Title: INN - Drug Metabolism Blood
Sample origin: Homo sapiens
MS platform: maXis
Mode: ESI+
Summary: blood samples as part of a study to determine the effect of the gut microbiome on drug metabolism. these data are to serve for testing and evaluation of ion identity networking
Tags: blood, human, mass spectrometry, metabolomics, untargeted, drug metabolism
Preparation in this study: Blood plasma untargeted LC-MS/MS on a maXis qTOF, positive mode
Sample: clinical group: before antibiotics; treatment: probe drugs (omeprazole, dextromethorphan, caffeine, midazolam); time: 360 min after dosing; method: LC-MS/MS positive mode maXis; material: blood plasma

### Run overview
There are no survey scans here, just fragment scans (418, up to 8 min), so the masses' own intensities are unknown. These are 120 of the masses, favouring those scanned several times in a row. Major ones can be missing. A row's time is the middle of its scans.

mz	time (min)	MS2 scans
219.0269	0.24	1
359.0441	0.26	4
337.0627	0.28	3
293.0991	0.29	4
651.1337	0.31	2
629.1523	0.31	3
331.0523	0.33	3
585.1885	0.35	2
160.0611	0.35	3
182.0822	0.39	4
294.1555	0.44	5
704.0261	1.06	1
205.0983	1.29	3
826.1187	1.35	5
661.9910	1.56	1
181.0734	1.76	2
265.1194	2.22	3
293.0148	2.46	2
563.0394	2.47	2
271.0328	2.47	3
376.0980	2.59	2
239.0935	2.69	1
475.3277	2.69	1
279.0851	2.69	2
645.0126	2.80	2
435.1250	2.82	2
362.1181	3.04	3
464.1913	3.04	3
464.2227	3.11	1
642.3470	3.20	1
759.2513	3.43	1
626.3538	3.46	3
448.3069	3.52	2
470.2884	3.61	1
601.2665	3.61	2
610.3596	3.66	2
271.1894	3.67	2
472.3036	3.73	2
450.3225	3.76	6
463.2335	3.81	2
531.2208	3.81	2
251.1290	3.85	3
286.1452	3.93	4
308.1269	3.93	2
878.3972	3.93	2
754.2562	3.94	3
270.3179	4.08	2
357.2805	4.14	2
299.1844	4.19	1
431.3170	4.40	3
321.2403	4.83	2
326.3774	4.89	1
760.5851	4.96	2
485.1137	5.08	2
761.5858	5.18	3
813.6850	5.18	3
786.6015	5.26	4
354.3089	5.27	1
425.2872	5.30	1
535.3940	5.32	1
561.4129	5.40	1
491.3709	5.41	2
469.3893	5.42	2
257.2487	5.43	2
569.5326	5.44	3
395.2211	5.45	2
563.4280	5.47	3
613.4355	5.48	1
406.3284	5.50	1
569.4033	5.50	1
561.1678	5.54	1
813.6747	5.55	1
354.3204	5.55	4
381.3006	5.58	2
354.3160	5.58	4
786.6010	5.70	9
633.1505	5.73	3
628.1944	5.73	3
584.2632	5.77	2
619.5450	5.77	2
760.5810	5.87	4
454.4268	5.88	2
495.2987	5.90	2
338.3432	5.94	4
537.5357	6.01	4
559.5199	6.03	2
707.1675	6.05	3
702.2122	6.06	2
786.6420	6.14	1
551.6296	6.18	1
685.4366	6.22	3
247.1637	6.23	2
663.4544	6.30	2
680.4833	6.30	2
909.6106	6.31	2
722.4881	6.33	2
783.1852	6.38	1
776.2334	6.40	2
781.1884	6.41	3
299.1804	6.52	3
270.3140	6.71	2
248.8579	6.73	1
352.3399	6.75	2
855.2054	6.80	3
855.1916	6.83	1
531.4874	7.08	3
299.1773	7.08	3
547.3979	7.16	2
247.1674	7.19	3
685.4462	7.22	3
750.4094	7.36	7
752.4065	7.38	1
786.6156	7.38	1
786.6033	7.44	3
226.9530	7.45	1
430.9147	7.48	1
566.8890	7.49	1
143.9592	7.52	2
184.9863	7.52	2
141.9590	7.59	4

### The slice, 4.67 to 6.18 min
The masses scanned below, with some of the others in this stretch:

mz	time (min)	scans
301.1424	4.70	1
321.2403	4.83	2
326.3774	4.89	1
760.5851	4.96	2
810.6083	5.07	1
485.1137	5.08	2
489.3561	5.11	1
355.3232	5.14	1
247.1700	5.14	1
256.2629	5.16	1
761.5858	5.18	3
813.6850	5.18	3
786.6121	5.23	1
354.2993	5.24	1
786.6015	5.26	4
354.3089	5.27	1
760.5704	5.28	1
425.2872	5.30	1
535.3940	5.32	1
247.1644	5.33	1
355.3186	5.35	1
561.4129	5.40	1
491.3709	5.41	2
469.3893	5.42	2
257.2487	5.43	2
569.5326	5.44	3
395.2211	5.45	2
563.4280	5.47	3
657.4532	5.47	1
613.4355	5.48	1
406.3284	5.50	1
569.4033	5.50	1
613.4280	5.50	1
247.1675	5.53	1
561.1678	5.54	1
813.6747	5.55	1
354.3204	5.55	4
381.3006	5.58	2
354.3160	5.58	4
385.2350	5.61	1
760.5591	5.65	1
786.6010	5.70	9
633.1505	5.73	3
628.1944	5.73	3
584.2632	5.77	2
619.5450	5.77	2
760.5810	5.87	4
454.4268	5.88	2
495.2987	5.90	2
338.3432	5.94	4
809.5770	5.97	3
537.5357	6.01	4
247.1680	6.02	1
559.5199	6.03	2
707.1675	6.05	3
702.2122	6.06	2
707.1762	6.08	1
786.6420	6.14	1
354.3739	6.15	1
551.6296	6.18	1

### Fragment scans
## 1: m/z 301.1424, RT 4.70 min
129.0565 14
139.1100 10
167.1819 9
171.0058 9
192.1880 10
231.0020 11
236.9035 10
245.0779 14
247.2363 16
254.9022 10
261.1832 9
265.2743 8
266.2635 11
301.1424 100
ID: Best ion formula, uncertain: C16H22NaO4+. This scan alone may not settle the call.

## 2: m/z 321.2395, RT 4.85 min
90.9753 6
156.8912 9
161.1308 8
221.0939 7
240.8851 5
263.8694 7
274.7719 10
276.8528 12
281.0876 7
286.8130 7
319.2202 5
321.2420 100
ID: Best ion formula, uncertain: C20H33O3+. This scan alone may not settle the call.

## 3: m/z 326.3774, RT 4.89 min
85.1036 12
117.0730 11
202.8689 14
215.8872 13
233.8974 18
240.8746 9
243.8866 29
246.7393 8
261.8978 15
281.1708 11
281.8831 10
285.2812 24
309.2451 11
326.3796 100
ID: Best ion formula, uncertain: C22H48N+. This scan alone may not settle the call. Much of the strong signal is not assigned to this ion.

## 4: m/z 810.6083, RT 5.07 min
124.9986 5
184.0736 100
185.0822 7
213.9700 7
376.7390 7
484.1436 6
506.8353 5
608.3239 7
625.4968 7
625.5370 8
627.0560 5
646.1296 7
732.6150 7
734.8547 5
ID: Likely formula C46H84NO8P ([M+H]+, ion C46H85NO8P+). Class: Glycerophospholipids.
Annotated peaks: 124.9986: C2H6O4P+; 185.0822: C9H13O4+

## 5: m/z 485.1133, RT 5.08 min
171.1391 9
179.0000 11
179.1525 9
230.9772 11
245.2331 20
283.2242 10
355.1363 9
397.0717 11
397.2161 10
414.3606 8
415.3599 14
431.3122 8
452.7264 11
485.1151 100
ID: Best ion formula, uncertain: C23H21F3N2NaO3S+. This ion alone may not settle the call.

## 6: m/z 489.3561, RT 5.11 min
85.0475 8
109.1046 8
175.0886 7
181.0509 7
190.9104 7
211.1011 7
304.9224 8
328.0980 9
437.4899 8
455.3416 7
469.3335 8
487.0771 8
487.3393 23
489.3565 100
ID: Ion formula C30H49O5+; adduct and structure open. This scan alone may not settle the call.

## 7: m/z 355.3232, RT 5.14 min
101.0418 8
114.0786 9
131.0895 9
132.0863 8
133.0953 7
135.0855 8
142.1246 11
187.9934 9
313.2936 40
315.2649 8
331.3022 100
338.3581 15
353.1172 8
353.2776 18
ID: Low-mass fragments fit 133.0953 C5H13N2O2+.

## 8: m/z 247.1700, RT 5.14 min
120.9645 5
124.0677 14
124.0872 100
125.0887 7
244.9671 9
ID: Best ion formula, uncertain: C12H19N6+. This scan alone may not settle the call.
Annotated peaks: 124.0872: C6H10N3+

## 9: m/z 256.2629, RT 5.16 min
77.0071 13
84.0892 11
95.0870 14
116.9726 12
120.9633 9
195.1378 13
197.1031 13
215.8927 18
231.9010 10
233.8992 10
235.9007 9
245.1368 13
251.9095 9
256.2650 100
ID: Best ion formula, uncertain: C16H34NO+. This scan alone may not settle the call.

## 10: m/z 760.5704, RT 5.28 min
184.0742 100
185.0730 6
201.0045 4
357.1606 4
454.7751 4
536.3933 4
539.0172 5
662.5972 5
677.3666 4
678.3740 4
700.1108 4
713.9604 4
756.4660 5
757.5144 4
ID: Tentatively the lipid PC 34:2 (C42H80NO8P, [M+H]+). The selected precursor is its M+2 isotope peak.

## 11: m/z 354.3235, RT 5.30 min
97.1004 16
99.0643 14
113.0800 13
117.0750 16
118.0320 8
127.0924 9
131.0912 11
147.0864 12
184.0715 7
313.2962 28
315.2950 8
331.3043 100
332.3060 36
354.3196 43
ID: Low-mass fragments fit 97.1004 C7H13+.

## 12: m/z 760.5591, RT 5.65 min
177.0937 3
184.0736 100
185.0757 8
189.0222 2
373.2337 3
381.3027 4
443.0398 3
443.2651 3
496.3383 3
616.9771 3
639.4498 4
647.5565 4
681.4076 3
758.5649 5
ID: Best ion formula, uncertain: C40H79N3O8P+.
Structure candidates for C40H79N3O8P [M+H]+, most likely first: 0.13 CCCCCCCCCCCCCCCC(=O)OCC(COP(=O)(O)OCC[N+](C)(C)C)OC(=O)CCCCCCCCCCC1(CCCC)N=N1; 0.06 CCCCCCCCCCCCCC(=O)OCC(COP(=O)(O)OCC[N+](C)(C)C)OC(=O)CCCCC1(CCCCCCCCCCCC)N=N1; 0.05 CCCCCCCCCCCCCCCC(=O)OCC(COP(=O)(O)OCC[N+](C)(C)C)OC(=O)CCCCC1(CCCCCCCCCC)N=N1; 0.05 CCCCCCCCCCCCCC(=O)OCC(COP(=O)(O)OCC[N+](C)(C)C)OC(=O)CCCCCCCCCCCCC1(CCCC)N=N1; 0.71 not listed

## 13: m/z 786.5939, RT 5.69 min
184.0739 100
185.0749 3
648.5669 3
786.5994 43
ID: Best ion formula, uncertain: C44H85NO8P+.

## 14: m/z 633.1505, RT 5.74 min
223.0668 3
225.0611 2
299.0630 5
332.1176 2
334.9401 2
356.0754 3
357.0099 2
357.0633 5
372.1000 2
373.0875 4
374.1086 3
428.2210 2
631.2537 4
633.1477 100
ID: Best ion formula, uncertain: C27H30NaO16+. This ion alone may not settle the call.
Annotated peaks: 225.0611: C7H13O8+; 299.0630: C9H15O11+; 633.1477: C27H30NaO16+ (precursor)

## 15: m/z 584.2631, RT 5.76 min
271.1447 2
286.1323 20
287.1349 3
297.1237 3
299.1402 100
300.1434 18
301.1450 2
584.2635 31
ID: Ranked ion formulas (unconfirmed): C28H43NO10P+ 0.09.

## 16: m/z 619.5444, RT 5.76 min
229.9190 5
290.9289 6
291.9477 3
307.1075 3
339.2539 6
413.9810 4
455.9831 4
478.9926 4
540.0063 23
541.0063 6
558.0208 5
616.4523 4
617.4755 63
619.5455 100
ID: Reads as inorganic or metal-containing ion. This scan alone may not settle the call.

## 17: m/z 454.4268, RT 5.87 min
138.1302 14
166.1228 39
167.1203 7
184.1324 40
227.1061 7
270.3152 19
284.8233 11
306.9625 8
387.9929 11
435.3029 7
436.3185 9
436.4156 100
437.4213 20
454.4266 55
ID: Ion formula C28H56NO3+; adduct and structure open. This scan alone may not settle the call.
Annotated peaks: 166.1228: C10H16NO+; 184.1324: C10H18NO2+; 270.3152: C18H40N+; 436.4156: C28H54NO2+; 454.4266: C28H56NO3+ (precursor)

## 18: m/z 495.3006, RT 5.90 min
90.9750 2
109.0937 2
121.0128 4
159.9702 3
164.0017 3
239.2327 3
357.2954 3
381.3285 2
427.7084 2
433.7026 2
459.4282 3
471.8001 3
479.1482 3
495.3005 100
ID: Ion formula C29H45NaO3P+; adduct and structure open. This ion alone may not settle the call.

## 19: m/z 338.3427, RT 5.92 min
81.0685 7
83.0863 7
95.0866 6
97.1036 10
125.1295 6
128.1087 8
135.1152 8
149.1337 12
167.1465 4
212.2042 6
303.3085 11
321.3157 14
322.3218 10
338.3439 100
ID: Likely formula C22H43NO ([M+H]+, ion C22H44NO+).
Annotated peaks: 81.0685: C6H9+; 83.0863: C6H11+; 95.0866: C7H11+; 128.1087: C7H14NO+; 135.1152: C10H15+; 149.1337: C11H17+; 321.3157: C22H41O+; 338.3439: C22H44NO+ (precursor)

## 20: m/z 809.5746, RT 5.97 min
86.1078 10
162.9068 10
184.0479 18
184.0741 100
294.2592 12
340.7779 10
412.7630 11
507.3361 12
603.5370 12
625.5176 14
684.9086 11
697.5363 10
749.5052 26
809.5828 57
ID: Best ion formula, uncertain: C45H82N2O8P+.
Annotated peaks: 749.5052: C43H74O8P+; 809.5828: C45H82N2O8P+ (precursor)

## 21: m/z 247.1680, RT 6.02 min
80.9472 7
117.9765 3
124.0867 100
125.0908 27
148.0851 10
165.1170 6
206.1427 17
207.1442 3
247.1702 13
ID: Best ion formula, uncertain: C12H19N6+. This scan alone may not settle the call.
Annotated peaks: 124.0867: C6H10N3+; 148.0851: C8H10N3+

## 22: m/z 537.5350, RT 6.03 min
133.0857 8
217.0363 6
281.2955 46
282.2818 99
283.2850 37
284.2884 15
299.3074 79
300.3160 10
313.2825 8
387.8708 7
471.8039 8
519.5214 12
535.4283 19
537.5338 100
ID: Best ion formula, uncertain: C34H69N2O2+. Class: Fatty Acyls.
Annotated peaks: 281.2955: C18H37N2+; 282.2818: C18H36NO+; 299.3074: C18H39N2O+; 313.2825: C18H37N2O2+; 519.5214: C34H67N2O+; 537.5338: C34H69N2O2+ (precursor)
Structure candidates for C34H68N2O2 [M+H]+, most likely first: 0.23 N-[2-(hexadecanoylamino)ethyl]hexadecanamide, CCCCCCCCCCCCCCCC(=O)NCCNC(=O)CCCCCCCCCCCCCCC; 0.05 2-hexyl-N-[2-(2-hexyldecanoylamino)ethyl]decanamide, CCCCCCCCC(CCCCCC)C(=O)NCCNC(=O)C(CCCCCC)CCCCCCCC; 0.72 not listed

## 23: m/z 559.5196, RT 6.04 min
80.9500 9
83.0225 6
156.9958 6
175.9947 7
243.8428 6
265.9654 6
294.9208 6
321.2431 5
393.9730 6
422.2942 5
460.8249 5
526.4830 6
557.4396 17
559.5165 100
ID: Best ion formula, uncertain: C34H68N2NaO2+. This ion alone may not settle the call.

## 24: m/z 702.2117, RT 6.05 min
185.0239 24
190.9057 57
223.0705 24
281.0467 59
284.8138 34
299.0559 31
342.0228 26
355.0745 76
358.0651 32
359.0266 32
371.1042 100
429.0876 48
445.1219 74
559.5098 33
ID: Reads as siloxane background ion. This scan alone may not settle the call.

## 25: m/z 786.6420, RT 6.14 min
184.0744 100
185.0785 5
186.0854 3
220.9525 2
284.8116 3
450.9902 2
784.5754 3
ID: Best ion formula, uncertain: C45H89NO7P+. This scan alone may not settle the call.

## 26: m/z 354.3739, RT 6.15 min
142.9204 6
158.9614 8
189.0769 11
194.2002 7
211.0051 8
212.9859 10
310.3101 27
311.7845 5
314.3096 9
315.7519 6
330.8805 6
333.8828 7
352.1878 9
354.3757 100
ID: Best ion formula, uncertain: C23H48NO+. This scan alone may not settle the call.

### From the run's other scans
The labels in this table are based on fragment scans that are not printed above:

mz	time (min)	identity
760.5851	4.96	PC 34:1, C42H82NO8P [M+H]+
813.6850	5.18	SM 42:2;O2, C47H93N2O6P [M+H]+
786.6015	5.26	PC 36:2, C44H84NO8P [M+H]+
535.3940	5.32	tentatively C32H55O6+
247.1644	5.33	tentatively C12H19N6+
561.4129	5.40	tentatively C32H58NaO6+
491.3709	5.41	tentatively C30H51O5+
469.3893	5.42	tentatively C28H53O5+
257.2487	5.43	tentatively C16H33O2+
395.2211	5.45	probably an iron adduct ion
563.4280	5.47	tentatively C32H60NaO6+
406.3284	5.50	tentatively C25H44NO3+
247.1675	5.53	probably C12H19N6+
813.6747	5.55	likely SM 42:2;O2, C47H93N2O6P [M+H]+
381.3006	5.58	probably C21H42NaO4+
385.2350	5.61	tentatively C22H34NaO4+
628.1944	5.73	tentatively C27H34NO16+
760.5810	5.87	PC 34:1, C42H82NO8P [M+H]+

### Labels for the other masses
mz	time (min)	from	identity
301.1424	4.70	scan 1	tentatively C16H22NaO4+
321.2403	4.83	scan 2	tentatively C20H33O3+
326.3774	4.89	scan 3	tentatively C22H48N+ (the spectrum may be mixed)
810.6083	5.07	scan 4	probably C46H84NO8P [M+H]+
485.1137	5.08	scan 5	tentatively C23H21F3N2NaO3S+
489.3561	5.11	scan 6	probably C30H49O5+
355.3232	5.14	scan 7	unknown
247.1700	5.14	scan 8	tentatively C12H19N6+
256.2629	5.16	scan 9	tentatively C16H34NO+
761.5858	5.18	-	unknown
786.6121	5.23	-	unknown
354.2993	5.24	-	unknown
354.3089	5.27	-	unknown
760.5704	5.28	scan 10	perhaps an isotope peak of C42H81NO8P+
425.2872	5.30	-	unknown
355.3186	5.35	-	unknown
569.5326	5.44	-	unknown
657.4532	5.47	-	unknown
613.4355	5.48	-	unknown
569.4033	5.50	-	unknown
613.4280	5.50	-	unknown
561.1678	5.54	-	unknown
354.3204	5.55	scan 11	unknown
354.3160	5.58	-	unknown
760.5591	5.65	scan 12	tentatively C40H79N3O8P+
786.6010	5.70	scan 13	tentatively C44H85NO8P+
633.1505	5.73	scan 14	tentatively C27H30NaO16+
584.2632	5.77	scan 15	unknown
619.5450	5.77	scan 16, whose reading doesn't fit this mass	unknown
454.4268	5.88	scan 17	probably C28H56NO3+
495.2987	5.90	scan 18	probably C29H45NaO3P+
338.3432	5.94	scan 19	probably C22H43NO [M+H]+
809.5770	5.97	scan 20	tentatively C45H82N2O8P+
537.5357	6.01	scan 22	tentatively C34H69N2O2+
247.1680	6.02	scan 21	tentatively C12H19N6+
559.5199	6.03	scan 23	tentatively C34H68N2NaO2+
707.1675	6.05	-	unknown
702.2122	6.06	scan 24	probably a siloxane background ion
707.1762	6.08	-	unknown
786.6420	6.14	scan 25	tentatively C45H89NO7P+
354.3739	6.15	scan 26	tentatively C23H48NO+
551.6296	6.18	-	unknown